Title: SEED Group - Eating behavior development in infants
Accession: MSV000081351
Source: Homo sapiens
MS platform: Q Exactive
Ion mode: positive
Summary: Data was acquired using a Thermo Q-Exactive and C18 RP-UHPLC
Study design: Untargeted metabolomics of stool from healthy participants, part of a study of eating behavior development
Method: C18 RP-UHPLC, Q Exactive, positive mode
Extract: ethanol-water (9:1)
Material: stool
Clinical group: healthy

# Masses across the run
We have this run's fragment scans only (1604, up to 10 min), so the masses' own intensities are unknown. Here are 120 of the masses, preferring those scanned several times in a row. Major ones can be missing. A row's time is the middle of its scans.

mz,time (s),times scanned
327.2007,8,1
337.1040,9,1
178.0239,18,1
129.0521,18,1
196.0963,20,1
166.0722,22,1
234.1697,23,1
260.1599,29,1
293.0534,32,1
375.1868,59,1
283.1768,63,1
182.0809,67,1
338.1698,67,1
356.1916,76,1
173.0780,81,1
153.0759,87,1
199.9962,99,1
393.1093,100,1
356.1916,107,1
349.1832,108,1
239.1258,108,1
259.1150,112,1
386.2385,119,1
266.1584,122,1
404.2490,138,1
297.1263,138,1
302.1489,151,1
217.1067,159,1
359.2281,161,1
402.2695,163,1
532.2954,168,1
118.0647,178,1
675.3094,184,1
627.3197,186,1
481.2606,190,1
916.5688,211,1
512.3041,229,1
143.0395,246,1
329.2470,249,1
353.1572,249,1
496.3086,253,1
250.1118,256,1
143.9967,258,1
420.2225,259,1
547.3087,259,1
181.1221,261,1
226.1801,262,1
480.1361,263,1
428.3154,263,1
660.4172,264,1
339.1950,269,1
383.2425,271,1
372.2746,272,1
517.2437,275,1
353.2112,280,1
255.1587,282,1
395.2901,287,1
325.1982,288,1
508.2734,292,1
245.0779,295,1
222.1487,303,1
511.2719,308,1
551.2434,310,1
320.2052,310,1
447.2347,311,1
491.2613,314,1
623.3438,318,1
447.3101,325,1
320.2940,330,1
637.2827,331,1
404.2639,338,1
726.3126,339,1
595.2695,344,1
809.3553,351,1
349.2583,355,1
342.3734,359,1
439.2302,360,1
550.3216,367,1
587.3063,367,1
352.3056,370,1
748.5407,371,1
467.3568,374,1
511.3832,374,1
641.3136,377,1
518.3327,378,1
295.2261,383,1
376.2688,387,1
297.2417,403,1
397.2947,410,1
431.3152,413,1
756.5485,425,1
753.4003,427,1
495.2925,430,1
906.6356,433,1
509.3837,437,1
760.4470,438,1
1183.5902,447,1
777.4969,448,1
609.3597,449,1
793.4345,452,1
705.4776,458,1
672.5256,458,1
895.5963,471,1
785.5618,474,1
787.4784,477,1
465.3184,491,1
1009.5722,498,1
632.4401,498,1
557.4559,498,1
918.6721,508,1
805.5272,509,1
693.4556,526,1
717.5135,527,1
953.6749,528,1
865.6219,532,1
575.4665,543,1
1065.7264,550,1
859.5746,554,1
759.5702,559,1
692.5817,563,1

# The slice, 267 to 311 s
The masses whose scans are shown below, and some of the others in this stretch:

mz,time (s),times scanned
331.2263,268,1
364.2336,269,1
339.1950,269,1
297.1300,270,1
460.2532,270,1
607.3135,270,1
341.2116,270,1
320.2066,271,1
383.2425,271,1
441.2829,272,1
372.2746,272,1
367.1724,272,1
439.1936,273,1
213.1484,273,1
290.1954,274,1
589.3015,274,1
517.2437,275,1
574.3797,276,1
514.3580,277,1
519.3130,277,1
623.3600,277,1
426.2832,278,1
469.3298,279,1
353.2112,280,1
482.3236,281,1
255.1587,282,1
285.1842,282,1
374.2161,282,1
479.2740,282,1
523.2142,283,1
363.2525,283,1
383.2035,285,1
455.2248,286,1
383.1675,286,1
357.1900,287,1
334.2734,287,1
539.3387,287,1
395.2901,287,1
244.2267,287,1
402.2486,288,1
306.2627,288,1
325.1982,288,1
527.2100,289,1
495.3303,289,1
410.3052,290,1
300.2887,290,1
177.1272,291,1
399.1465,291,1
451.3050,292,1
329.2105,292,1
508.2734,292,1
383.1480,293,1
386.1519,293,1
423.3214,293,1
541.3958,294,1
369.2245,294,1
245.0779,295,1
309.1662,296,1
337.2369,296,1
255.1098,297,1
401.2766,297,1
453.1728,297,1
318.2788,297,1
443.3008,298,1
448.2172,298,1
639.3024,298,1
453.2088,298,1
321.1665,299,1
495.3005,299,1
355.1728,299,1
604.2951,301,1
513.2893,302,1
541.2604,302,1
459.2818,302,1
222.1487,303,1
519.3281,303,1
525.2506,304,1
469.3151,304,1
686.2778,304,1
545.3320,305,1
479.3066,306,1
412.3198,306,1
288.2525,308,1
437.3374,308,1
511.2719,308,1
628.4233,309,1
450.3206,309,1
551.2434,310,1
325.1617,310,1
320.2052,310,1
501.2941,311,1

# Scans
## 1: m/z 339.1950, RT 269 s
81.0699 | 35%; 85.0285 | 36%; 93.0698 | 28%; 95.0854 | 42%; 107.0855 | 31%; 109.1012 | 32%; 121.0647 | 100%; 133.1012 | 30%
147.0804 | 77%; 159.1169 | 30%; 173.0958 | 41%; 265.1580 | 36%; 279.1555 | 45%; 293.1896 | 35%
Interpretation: Neutral losses: CH2O2 to 293.1896. Small ions: 159.1169 C12H15+, 121.0647 C8H9O+, 109.1012 C8H13+, 107.0855 C8H11+, 95.0854 C7H11+, 93.0698 C7H9+, 85.0285 C4H5O2+, 81.0699 C6H9+.

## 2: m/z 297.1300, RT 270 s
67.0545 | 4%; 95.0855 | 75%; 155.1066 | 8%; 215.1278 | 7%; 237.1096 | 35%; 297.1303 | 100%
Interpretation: Likely formula C13H22O6 ([M+Na]+, ion C13H22NaO6+). (p = 0.87).
Possible structures for C13H22O6 [M+Na]+ (probability): (3,5-diacetyloxy-2,4-dimethylpentyl) acetate, CC(=O)OCC(C)C(OC(C)=O)C(C)COC(C)=O: 0.05; 2,2-bis(acetyloxymethyl)pentyl acetate, CCCC(COC(C)=O)(COC(C)=O)COC(C)=O: 0.05; 4,7-diacetyloxyheptyl acetate, CC(=O)OCCCC(CCCOC(C)=O)OC(C)=O: 0.04; other: 0.86
Assigned peaks: 67.0545 C5H7+; 95.0855 C7H11+; 155.1066 C9H15O2+; 215.1278 C11H19O4+ (loss of C2H3NaO2); 237.1096 C11H18NaO4+ (loss of C2H4O2); 297.1303 precursor

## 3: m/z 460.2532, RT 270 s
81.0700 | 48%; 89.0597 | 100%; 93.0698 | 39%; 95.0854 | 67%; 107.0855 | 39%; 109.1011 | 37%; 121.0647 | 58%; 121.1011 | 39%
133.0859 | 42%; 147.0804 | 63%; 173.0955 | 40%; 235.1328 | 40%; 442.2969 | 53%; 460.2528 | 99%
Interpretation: Tentative composition C22H38NO9+. A better scan would help confirm this. (p = 0.81).
Assigned peaks: 81.0700 C6H9+; 89.0597 C4H9O2+; 93.0698 C7H9+; 95.0854 C7H11+; 107.0855 C8H11+; 109.1011 C8H13+; 121.0647 C8H9O+; 147.0804 C10H11O+; 173.0955 C12H13O+; 235.1328 C14H19O3+; 460.2528 precursor

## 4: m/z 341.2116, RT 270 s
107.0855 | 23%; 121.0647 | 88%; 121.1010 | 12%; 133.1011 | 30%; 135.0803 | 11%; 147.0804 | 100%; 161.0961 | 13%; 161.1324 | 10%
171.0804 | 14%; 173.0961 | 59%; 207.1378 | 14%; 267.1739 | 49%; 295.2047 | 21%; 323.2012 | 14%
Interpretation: Composition C22H29O3+; not identified further. (p = 1.00). Class: Steroids and steroid derivatives.
Assigned peaks: 107.0855 C8H11+; 121.0647 C8H9O+; 135.0803 C9H11O+; 147.0804 C10H11O+; 161.0961 C11H13O+; 161.1324 C12H17+; 171.0804 C12H11O+; 173.0961 C12H13O+; 207.1378 C13H19O2+; 267.1739 C19H23O+ (loss of C3H6O2); 295.2047 C21H27O+ (loss of CH2O2); 323.2012 C22H27O2+ (loss of H2O)

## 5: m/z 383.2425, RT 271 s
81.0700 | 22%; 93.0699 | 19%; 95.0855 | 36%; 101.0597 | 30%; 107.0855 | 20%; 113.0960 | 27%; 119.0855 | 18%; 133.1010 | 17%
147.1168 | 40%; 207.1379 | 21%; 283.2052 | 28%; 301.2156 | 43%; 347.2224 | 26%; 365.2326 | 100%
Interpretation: Composition C21H35O6+; not identified further. (p = 0.99).
Assigned peaks: 81.0700 C6H9+; 93.0699 C7H9+; 95.0855 C7H11+; 101.0597 C5H9O2+; 107.0855 C8H11+; 113.0960 C7H13O+; 119.0855 C9H11+; 147.1168 C11H15+; 207.1379 C13H19O2+; 283.2052 C20H27O+; 301.2156 C20H29O2+; 347.2224 C21H31O4+ (loss of 2 H2O); 365.2326 C21H33O5+ (loss of H2O)

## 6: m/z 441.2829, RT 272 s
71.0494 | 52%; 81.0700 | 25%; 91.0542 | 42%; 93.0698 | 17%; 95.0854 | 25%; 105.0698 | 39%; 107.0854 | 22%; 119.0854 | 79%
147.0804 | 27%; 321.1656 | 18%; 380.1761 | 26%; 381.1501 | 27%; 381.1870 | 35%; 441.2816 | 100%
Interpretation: Small ions: 119.0854 C9H11+, 107.0854 C8H11+, 105.0698 C8H9+, 95.0854 C7H11+, 93.0698 C7H9+, 91.0542 C7H7+, 81.0700 C6H9+, 71.0494 C4H7O+. Commonly read as 91.0542 (benzyl or tropylium), though other structures fit. Formula candidates: C24H41O7+, score 0.17. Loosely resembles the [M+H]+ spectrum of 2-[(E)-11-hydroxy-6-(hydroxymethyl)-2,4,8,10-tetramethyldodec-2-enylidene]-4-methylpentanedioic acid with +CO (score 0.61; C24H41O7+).

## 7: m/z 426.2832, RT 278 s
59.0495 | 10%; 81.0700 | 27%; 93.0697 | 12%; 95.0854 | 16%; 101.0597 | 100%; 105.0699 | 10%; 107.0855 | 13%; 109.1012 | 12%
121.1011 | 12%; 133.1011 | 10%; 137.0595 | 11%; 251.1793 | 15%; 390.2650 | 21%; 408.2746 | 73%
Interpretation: Likely formula C23H39NO6 ([M+H]+, ion C23H40NO6+). (p = 0.77).
Assigned peaks: 59.0495 C3H7O+; 81.0700 C6H9+; 93.0697 C7H9+; 95.0854 C7H11+; 101.0597 C5H9O2+; 105.0699 C8H9+; 107.0855 C8H11+; 109.1012 C8H13+; 137.0595 C8H9O2+; 390.2650 C23H36NO4+ (loss of 2 H2O); 408.2746 C23H38NO5+ (loss of H2O)

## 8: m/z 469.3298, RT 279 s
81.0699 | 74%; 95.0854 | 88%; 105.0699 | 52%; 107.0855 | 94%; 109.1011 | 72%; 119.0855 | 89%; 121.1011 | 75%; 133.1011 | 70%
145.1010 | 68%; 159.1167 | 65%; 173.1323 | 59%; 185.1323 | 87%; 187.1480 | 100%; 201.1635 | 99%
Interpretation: Likely formula C30H44O4 ([M+H]+, ion C30H45O4+). (p = 0.79). Class: Prenol lipids.
Possible structures for C30H44O4 [M+H]+ (probability): CC1(C(=O)O)CCC2(C)CCC3(C)C(=C2C1)CC(=O)C1C2(C)CCC(=O)C(C)(C)C2CCC13C: 0.08; CC1(C)CCC23CCC4(C)C(CCC5C6(C)CC(=O)C(=O)C(C)(C)C6CCC54C)C2C1OC3=O: 0.03; other: 0.89
Assigned peaks: 81.0699 C6H9+; 95.0854 C7H11+; 105.0699 C8H9+; 107.0855 C8H11+; 109.1011 C8H13+; 119.0855 C9H11+; 145.1010 C11H13+; 159.1167 C12H15+; 173.1323 C13H17+; 185.1323 C14H17+; 187.1480 C14H19+; 201.1635 C15H21+

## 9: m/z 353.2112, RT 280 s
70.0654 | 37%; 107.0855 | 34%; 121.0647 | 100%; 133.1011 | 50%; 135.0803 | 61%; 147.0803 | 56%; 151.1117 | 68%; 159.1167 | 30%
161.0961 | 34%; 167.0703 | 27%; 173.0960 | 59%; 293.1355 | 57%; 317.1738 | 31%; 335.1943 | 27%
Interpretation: Small ions: 159.1167 C12H15+, 151.1117 C10H15O+, 135.0803 C9H11O+, 121.0647 C8H9O+, 107.0855 C8H11+, 70.0654 C4H8N+. Commonly read as 70.0654 (proline immonium), though other structures fit.

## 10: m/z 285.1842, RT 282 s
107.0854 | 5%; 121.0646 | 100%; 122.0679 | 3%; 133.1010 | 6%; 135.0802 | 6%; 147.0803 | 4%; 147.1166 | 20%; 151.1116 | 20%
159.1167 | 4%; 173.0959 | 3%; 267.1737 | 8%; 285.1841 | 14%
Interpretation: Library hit: Androsta-1,4-Dien-3,17-Dione; C19H24O2; [M+H]+; C1=C2CCC3C(CCC4(C)C(=O)CCC34)C2(C)C=CC1=O. (Lipids and lipid-like molecules > Steroids and steroid derivatives).
Assigned peaks: 107.0854 C8H11+; 121.0646 C8H9O+; 135.0802 C9H11O+; 147.0803 C10H11O+; 147.1166 C11H15+; 151.1116 C10H15O+; 159.1167 C12H15+; 173.0959 C12H13O+; 267.1737 C19H23O+ (loss of H2O); 285.1841 precursor

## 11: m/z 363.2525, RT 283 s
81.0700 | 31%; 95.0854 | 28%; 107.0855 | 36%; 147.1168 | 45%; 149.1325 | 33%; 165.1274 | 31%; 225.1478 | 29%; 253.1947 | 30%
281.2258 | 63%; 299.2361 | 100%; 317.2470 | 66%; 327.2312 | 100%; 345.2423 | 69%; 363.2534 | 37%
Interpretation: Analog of Hecogenin (CC1CCC2(OC1)OC1CC3C4CCC5CC(O)CCC5(C)C4CC(=O)C3(C)C1C2C); mass difference -68.0626, -C5H8. (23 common, 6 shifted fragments) So [M+H]+ of C22H34O4. The formula is firmer than the structure.
Assigned peaks: 81.0700 C6H9+; 95.0854 C7H11+; 107.0855 C8H11+; 147.1168 C11H15+; 281.2258 C21H29+; 299.2361 C21H31O+ (loss of CH2O2 + H2O); 317.2470 C21H33O2+ (loss of CH2O2); 327.2312 C22H31O2+ (loss of 2 H2O); 345.2423 C22H33O3+ (loss of H2O); 363.2534 precursor

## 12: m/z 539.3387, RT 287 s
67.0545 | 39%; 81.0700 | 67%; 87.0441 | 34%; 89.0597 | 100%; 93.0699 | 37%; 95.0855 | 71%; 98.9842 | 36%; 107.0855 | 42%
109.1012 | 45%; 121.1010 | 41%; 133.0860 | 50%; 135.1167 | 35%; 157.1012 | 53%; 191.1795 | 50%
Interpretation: Formula candidates: C30H51O6S+, score 0.78. Assuming C30H51O6S+: assigned product ions: 191.1795 C14H23+, 157.1012 C12H13+, 135.1167 C10H15+, 109.1012 C8H13+, 107.0855 C8H11+, 95.0855 C7H11+, 93.0699 C7H9+, 87.0441 C4H7O2+, 81.0700 C6H9+, 67.0545 C5H7+.

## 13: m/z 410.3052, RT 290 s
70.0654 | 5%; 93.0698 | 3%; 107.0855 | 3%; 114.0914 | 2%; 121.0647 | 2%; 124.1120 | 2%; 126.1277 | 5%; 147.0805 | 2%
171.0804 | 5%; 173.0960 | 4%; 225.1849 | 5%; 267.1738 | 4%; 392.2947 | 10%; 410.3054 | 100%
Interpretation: Likely CC1CCC2(NC1)OC1CC3C4CCC5=CC(=O)C=CC5(C)C4CCC3(C)C1C2C (C27H39NO2, [M+H]+). (p = 0.72). Class: Steroids and steroid derivatives.
Possible structures for C27H39NO2 [M+H]+ (probability): CC1CCC2(NC1)OC1CC3C4CCC5=CC(=O)C=CC5(C)C4CCC3(C)C1C2C: 0.72; other: 0.28
Assigned peaks: 70.0654 C4H8N+; 93.0698 C7H9+; 107.0855 C8H11+; 114.0914 C6H12NO+; 121.0647 C8H9O+; 124.1120 C8H14N+; 126.1277 C8H16N+; 147.0805 C10H11O+; 171.0804 C12H11O+; 173.0960 C12H13O+; 225.1849 C14H25O2+; 267.1738 C19H23O+; 392.2947 C27H38NO+ (loss of H2O); 410.3054 precursor

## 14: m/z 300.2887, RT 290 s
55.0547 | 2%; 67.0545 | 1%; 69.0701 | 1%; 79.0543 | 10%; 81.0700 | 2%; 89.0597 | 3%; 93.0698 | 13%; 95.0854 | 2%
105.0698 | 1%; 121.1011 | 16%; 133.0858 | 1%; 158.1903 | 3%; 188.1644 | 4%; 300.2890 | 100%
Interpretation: Tentative composition C18H38NO2+. (p = 0.83).
Assigned peaks: 55.0547 C4H7+; 67.0545 C5H7+; 69.0701 C5H9+; 79.0543 C6H7+; 81.0700 C6H9+; 93.0698 C7H9+; 95.0854 C7H11+; 105.0698 C8H9+; 158.1903 C10H24N+; 188.1644 C10H22NO2+; 300.2890 precursor

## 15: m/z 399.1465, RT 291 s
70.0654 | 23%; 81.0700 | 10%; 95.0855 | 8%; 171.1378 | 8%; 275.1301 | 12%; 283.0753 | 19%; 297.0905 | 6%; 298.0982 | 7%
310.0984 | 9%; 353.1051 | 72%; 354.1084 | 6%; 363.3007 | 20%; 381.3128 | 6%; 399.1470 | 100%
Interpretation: Likely formula C22H23ClN2O3 ([M+H]+, ion C22H24ClN2O3+). (p = 0.99). Class: Benzazepines.
Assigned peaks: 70.0654 C4H8N+; 81.0700 C6H9+; 95.0855 C7H11+; 171.1378 C10H19O2+; 275.1301 C16H20ClN2+; 283.0753 C17H14ClNO+•; 298.0982 C18H17ClNO+; 310.0984 C19H17ClNO+ (loss of C3H7NO2); 353.1051 C20H18ClN2O2+ (loss of C2H6O); 399.1470 precursor

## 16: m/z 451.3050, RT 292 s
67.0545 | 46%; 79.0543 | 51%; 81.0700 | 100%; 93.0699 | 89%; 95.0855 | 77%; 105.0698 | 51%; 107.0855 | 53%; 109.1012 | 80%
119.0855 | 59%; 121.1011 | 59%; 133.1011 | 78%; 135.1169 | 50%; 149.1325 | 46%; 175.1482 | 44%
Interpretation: Composition C26H43O6+; not identified further. (p = 0.95).
Assigned peaks: 67.0545 C5H7+; 79.0543 C6H7+; 81.0700 C6H9+; 93.0699 C7H9+; 95.0855 C7H11+; 105.0698 C8H9+; 107.0855 C8H11+; 109.1012 C8H13+; 119.0855 C9H11+; 135.1169 C10H15+; 149.1325 C11H17+; 175.1482 C13H19+

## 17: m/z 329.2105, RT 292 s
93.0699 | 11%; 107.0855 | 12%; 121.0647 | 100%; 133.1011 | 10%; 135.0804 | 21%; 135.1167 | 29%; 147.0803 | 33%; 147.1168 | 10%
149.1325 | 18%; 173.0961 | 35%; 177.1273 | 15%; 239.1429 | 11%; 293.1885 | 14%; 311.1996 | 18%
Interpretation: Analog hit: Boldenone | CC12C=CC(=O)C=C1CCC1C2CCC2(C)C(O)CCC12 | [M+H]+ | delta +42.0106 | +C2H2O. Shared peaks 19, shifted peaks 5. Formula C21H28O3, [M+H]+. The link is tentative.
Assigned peaks: 93.0699 C7H9+; 107.0855 C8H11+; 121.0647 C8H9O+; 135.0804 C9H11O+; 135.1167 C10H15+; 147.0803 C10H11O+; 147.1168 C11H15+; 149.1325 C11H17+; 173.0961 C12H13O+; 177.1273 C12H17O+; 293.1885 C21H25O+ (loss of 2 H2O); 311.1996 C21H27O2+ (loss of H2O)

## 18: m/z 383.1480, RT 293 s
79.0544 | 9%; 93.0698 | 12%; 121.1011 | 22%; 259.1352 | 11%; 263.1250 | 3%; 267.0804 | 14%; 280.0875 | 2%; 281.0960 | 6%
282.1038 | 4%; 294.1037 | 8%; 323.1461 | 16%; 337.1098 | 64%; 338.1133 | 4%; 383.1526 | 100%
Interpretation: Small ions: 93.0698 C7H9+, 79.0544 C6H7+.

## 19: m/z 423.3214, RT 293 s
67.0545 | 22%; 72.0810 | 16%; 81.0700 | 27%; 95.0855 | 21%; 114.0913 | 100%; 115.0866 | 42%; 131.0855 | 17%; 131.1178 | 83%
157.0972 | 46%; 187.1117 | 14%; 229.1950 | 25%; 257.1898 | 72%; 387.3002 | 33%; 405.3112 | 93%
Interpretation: Likely formula C24H42N2O4 ([M+H]+, ion C24H43N2O4+). (p = 0.88).
Assigned peaks: 67.0545 C5H7+; 72.0810 C4H10N+; 81.0700 C6H9+; 95.0855 C7H11+; 114.0913 C6H12NO+; 115.0866 C5H11N2O+; 131.0855 C10H11+; 131.1178 C6H15N2O+; 157.0972 C7H13N2O2+; 187.1117 C13H15O+; 229.1950 C17H25+; 387.3002 C24H39N2O2+ (loss of 2 H2O); 405.3112 C24H41N2O3+ (loss of H2O)

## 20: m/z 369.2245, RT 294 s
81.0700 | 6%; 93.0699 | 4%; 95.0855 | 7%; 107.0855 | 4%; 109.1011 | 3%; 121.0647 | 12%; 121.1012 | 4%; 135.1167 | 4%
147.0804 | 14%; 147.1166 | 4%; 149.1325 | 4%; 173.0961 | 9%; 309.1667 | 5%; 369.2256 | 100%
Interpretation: C20H33O6+ fits the precursor's mass; [M+H]+ of C20H32O6. Structure not assigned.
Assigned peaks: 81.0700 C6H9+; 93.0699 C7H9+; 95.0855 C7H11+; 107.0855 C8H11+; 109.1011 C8H13+; 121.0647 C8H9O+; 135.1167 C10H15+; 147.0804 C10H11O+; 147.1166 C11H15+; 149.1325 C11H17+; 173.0961 C12H13O+; 369.2256 precursor

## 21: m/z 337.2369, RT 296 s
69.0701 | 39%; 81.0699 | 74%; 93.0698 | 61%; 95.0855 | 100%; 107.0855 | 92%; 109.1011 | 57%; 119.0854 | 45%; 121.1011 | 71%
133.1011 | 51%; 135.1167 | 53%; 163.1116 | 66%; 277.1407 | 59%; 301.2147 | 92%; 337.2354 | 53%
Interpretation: Composition C20H33O4+; not identified further. (p = 1.00).
Assigned peaks: 69.0701 C5H9+; 81.0699 C6H9+; 93.0698 C7H9+; 95.0855 C7H11+; 107.0855 C8H11+; 109.1011 C8H13+; 119.0854 C9H11+; 135.1167 C10H15+; 163.1116 C11H15O+; 301.2147 C20H29O2+ (loss of 2 H2O); 337.2354 precursor

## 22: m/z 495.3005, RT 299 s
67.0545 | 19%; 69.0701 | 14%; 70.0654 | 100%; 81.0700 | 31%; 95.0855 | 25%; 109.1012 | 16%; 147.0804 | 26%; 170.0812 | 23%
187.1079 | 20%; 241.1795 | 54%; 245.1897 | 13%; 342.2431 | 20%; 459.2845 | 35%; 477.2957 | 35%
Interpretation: Small ions: 170.0812 C8H12NO3+, 109.1012 C8H13+, 95.0855 C7H11+, 81.0700 C6H9+, 70.0654 C4H8N+, 69.0701 C5H9+, 67.0545 C5H7+. Commonly read as 70.0654 (proline immonium), though other structures fit.

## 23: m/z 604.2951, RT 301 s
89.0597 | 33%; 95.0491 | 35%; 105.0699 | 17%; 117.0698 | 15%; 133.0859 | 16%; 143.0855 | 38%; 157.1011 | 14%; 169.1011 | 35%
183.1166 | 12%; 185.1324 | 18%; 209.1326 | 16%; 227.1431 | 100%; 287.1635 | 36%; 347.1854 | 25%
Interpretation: Likely formula C28H42O13 ([M+NH4]+, ion C28H46NO13+). (p = 0.98).
Assigned peaks: 89.0597 C4H9O2+; 95.0491 C6H7O+; 105.0699 C8H9+; 117.0698 C9H9+; 143.0855 C11H11+; 157.1011 C12H13+; 169.1011 C13H13+; 183.1166 C14H15+; 185.1324 C14H17+; 209.1326 C16H17+; 227.1431 C16H19O+; 287.1635 C18H23O3+; 347.1854 C20H27O5+

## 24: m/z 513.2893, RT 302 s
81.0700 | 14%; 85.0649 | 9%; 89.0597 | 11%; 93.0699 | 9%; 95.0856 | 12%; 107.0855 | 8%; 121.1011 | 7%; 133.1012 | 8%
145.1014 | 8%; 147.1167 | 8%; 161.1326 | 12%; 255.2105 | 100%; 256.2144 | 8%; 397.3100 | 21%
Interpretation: Small ions: 161.1326 C12H17+, 147.1167 C11H15+, 145.1014 C11H13+, 107.0855 C8H11+, 95.0856 C7H11+, 93.0699 C7H9+, 89.0597 C4H9O2+, 85.0649 C5H9O+, 81.0700 C6H9+.

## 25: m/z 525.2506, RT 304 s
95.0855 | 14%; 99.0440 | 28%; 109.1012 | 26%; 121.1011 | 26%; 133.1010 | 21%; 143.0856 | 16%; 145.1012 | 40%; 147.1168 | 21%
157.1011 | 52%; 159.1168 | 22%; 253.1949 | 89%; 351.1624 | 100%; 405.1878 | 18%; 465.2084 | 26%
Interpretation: Likely formula C27H40O8S ([M+H]+, ion C27H41O8S+). (p = 0.77).
Possible structures for C27H40O8S [M+H]+ (probability): CC1C2C(CC3C4CC=C5CC(OS(=O)(=O)O)CCC5(C)C4CCC32C)OC12CCC(C(=O)O)CO2 (in silico): 0.11; CC1C2C(CC3C4CC=C5CC(OS(=O)(=O)O)CCC5(C)C4CCC32C)OC12CCC(C)(C(=O)O)O2 (in silico): 0.03; other: 0.86
Assigned peaks: 95.0855 C7H11+; 99.0440 C5H7O2+; 109.1012 C8H13+; 143.0856 C11H11+; 145.1012 C11H13+; 147.1168 C11H15+; 157.1011 C12H13+; 159.1168 C12H15+; 253.1949 C19H25+; 351.1624 C19H27O4S+; 405.1878 C26H29O2S+

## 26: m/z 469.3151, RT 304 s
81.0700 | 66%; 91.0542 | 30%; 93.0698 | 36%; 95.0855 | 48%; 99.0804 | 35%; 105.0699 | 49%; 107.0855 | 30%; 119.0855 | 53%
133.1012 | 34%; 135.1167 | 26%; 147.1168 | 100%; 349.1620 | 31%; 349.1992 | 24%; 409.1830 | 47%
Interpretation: Tentative composition C26H45O7+. Another ion of the same compound would help confirm this. (p = 0.70).
Assigned peaks: 81.0700 C6H9+; 91.0542 C7H7+; 93.0698 C7H9+; 95.0855 C7H11+; 99.0804 C6H11O+; 105.0699 C8H9+; 107.0855 C8H11+; 119.0855 C9H11+; 135.1167 C10H15+; 147.1168 C11H15+

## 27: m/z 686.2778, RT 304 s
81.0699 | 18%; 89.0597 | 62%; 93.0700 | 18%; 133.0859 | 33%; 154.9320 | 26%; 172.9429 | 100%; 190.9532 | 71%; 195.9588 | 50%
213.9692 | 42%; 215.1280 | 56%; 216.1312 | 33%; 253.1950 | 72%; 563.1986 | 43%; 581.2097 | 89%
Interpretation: Small ions: 93.0700 C7H9+, 89.0597 C4H9O2+, 81.0699 C6H9+. Commonly read as 89.0597 (polyethylene glycol unit), though other structures fit.

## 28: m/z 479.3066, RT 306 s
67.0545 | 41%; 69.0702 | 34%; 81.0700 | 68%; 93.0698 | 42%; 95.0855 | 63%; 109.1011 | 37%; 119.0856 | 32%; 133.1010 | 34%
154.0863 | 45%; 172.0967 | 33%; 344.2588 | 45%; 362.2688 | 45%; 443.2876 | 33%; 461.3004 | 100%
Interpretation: Neutral losses: 2 H2O to 443.2876. Small ions: 154.0863 C8H12NO2+, 119.0856 C9H11+, 109.1011 C8H13+, 95.0855 C7H11+, 93.0698 C7H9+, 81.0700 C6H9+, 69.0702 C5H9+, 67.0545 C5H7+.

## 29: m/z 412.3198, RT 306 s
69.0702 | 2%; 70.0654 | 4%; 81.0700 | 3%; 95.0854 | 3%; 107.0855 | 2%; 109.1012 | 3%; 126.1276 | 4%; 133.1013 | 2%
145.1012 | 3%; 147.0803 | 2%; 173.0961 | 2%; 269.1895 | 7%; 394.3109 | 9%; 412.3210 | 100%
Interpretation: Composition C27H42NO2+; not identified further. (p = 1.00). Class: Steroids and steroid derivatives.
Assigned peaks: 69.0702 C5H9+; 70.0654 C4H8N+; 81.0700 C6H9+; 95.0854 C7H11+; 107.0855 C8H11+; 109.1012 C8H13+; 126.1276 C8H16N+; 145.1012 C11H13+; 147.0803 C10H11O+; 173.0961 C12H13O+; 269.1895 C19H25O+; 394.3109 C27H40NO+ (loss of H2O); 412.3210 precursor

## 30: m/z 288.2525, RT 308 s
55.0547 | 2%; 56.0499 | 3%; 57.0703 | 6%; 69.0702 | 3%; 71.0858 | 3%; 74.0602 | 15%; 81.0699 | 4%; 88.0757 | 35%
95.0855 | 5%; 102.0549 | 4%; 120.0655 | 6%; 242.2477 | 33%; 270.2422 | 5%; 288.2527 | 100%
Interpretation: Likely formula C16H33NO3 ([M+H]+, ion C16H34NO3+). (p = 0.94). Class: Carboxylic acids and derivatives.
Possible structures for C16H33NO3 [M+H]+ (probability): 2-[dodecyl(2-hydroxyethyl)amino]acetic acid, CCCCCCCCCCCCN(CCO)CC(=O)O: 0.25; other: 0.75
Assigned peaks: 55.0547 C4H7+; 56.0499 C3H6N+; 57.0703 C4H9+; 69.0702 C5H9+; 71.0858 C5H11+; 74.0602 C3H8NO+; 81.0699 C6H9+; 88.0757 C4H10NO+; 95.0855 C7H11+; 102.0549 C4H8NO2+; 120.0655 C4H10NO3+; 242.2477 C15H32NO+ (loss of CH2O2); 270.2422 C16H32NO2+ (loss of H2O); 288.2527 precursor

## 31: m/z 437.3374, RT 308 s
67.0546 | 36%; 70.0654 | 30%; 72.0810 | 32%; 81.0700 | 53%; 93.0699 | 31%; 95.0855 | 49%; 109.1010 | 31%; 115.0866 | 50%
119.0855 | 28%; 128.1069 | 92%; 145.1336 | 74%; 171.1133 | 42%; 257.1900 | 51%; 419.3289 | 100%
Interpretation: Likely formula C25H44N2O4 ([M+H]+, ion C25H45N2O4+). (p = 0.79).
Assigned peaks: 67.0546 C5H7+; 70.0654 C4H8N+; 72.0810 C4H10N+; 81.0700 C6H9+; 93.0699 C7H9+; 95.0855 C7H11+; 109.1010 C8H13+; 115.0866 C5H11N2O+; 119.0855 C9H11+; 128.1069 C7H14NO+; 145.1336 C7H17N2O+; 171.1133 C8H15N2O2+

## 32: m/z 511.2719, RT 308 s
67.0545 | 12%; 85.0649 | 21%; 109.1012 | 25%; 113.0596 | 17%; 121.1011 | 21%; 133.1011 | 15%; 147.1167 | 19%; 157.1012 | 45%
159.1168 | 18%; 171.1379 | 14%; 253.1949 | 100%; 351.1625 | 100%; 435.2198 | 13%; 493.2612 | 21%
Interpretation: Tentative composition C27H43O7S+. (p = 0.76).
Assigned peaks: 67.0545 C5H7+; 85.0649 C5H9O+; 109.1012 C8H13+; 113.0596 C6H9O2+; 147.1167 C11H15+; 157.1012 C12H13+; 159.1168 C12H15+; 171.1379 C10H19O2+; 253.1949 C19H25+; 351.1625 C19H27O4S+; 435.2198 C24H35O5S+ (loss of C3H8O2); 493.2612 C27H41O6S+ (loss of H2O)

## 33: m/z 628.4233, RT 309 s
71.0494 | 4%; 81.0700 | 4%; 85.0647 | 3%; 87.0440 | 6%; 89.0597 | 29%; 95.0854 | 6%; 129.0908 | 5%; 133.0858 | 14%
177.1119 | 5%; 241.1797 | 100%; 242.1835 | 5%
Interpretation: Tentative composition C30H62NO12+. A better scan would help confirm this. (p = 0.73).
Assigned peaks: 71.0494 C4H7O+; 81.0700 C6H9+; 87.0440 C4H7O2+; 89.0597 C4H9O2+; 95.0854 C7H11+; 129.0908 C7H13O2+; 177.1119 C8H17O4+; 241.1797 C14H25O3+

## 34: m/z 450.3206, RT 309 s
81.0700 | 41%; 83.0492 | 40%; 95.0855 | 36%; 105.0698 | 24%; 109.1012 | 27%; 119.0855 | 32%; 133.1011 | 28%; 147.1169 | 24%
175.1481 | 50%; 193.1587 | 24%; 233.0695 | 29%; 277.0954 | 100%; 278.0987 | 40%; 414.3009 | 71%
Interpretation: Composition C26H44NO5+; not identified further. (p = 1.00). Class: Steroids and steroid derivatives.
Assigned peaks: 81.0700 C6H9+; 83.0492 C5H7O+; 95.0855 C7H11+; 105.0698 C8H9+; 109.1012 C8H13+; 119.0855 C9H11+; 147.1169 C11H15+; 175.1481 C13H19+; 193.1587 C13H21O+; 414.3009 C26H40NO3+ (loss of 2 H2O)

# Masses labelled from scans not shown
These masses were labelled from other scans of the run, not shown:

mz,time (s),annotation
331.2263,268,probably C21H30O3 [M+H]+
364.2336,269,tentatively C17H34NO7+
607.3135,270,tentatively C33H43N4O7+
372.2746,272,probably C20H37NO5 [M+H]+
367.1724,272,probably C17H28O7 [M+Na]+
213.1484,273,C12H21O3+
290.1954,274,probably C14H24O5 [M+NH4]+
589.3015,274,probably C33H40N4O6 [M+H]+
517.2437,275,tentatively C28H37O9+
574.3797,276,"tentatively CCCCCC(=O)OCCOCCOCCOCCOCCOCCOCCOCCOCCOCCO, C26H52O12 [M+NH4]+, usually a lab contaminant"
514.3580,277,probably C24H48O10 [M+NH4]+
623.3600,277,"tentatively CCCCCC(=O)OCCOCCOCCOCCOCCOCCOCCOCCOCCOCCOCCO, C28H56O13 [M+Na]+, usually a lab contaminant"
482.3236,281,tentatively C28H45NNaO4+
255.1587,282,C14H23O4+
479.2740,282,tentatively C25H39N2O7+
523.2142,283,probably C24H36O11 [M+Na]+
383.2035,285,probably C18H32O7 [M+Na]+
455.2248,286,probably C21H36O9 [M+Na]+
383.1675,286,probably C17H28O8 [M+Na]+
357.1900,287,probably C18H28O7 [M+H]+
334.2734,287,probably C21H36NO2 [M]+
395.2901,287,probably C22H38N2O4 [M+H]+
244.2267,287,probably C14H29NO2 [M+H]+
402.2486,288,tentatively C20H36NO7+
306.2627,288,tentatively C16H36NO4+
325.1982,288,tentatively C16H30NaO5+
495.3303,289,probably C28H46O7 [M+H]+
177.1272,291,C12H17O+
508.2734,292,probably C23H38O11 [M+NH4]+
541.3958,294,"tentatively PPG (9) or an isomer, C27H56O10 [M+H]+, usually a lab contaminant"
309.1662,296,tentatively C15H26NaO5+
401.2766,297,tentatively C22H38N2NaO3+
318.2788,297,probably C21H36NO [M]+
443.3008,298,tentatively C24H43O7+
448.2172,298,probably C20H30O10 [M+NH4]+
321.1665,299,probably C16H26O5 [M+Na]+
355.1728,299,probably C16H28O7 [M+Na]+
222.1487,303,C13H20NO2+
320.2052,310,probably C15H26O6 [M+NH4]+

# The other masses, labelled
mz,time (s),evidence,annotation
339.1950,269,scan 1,unlabelled
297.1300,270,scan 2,probably C13H22O6 [M+Na]+
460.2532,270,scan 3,tentatively C22H38NO9+
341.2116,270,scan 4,C22H29O3+
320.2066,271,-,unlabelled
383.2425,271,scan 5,C21H35O6+
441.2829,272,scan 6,unlabelled
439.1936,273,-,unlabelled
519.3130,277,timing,probably [M+Na]+ of the molecule that gives 514.3580 (C24H48O10)
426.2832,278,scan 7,probably C23H39NO6 [M+H]+
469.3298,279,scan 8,probably C30H44O4 [M+H]+
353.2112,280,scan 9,unlabelled
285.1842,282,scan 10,"putatively Androsta-1,4-Dien-3,17-Dione, C19H24O2 [M+H]+"
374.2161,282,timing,probably [M+NH4]+ of the molecule that gives 357.1900 (C18H28O7)
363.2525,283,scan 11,probably C22H34O4 [M+H]+
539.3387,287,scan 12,unlabelled
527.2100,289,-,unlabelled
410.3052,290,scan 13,"likely CC1CCC2(NC1)OC1CC3C4CCC5=CC(=O)C=CC5(C)C4CCC3(C)C1C2C, C27H39NO2 [M+H]+"
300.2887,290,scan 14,tentatively C18H38NO2+
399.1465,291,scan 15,probably C22H23ClN2O3 [M+H]+
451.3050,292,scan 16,C26H43O6+
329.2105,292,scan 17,probably C21H28O3 [M+H]+
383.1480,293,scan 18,unlabelled
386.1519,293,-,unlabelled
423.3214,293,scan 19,probably C24H42N2O4 [M+H]+
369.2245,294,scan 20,probably C20H32O6 [M+H]+
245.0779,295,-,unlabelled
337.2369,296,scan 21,C20H33O4+
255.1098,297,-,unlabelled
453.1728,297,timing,probably [M+Na]+ of the molecule that gives 448.2172 (C20H30O10)
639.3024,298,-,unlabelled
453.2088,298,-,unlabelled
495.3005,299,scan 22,unlabelled
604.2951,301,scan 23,probably C28H42O13 [M+NH4]+
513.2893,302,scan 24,unlabelled
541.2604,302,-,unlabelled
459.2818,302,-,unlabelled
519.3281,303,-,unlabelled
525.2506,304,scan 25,probably C27H40O8S [M+H]+
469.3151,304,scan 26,tentatively C26H45O7+
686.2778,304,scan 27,unlabelled
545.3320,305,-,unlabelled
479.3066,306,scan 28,unlabelled
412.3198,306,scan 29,C27H42NO2+
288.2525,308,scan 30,probably C16H33NO3 [M+H]+
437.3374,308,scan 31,probably C25H44N2O4 [M+H]+
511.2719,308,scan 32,tentatively C27H43O7S+
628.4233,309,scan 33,tentatively C30H62NO12+
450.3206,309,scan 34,C26H44NO5+
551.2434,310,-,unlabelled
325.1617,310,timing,probably [M+Na]+ of the molecule that gives 320.2052 (C15H26O6)
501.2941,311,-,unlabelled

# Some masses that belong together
- At 277 s, 2 masses probably come from one molecule, C24H48O10: 514.3580 [M+NH4]+ and 519.3130 [M+Na]+.
- At 287 s, 2 masses probably come from one molecule, C18H28O7: 357.1900 [M+H]+ and 374.2161 [M+NH4]+.
- At 298 s, 2 masses probably come from one molecule, C20H30O10: 448.2172 [M+NH4]+ and 453.1728 [M+Na]+.
- At 310 s, 2 masses probably come from one molecule, C15H26O6: 320.2052 [M+NH4]+ and 325.1617 [M+Na]+.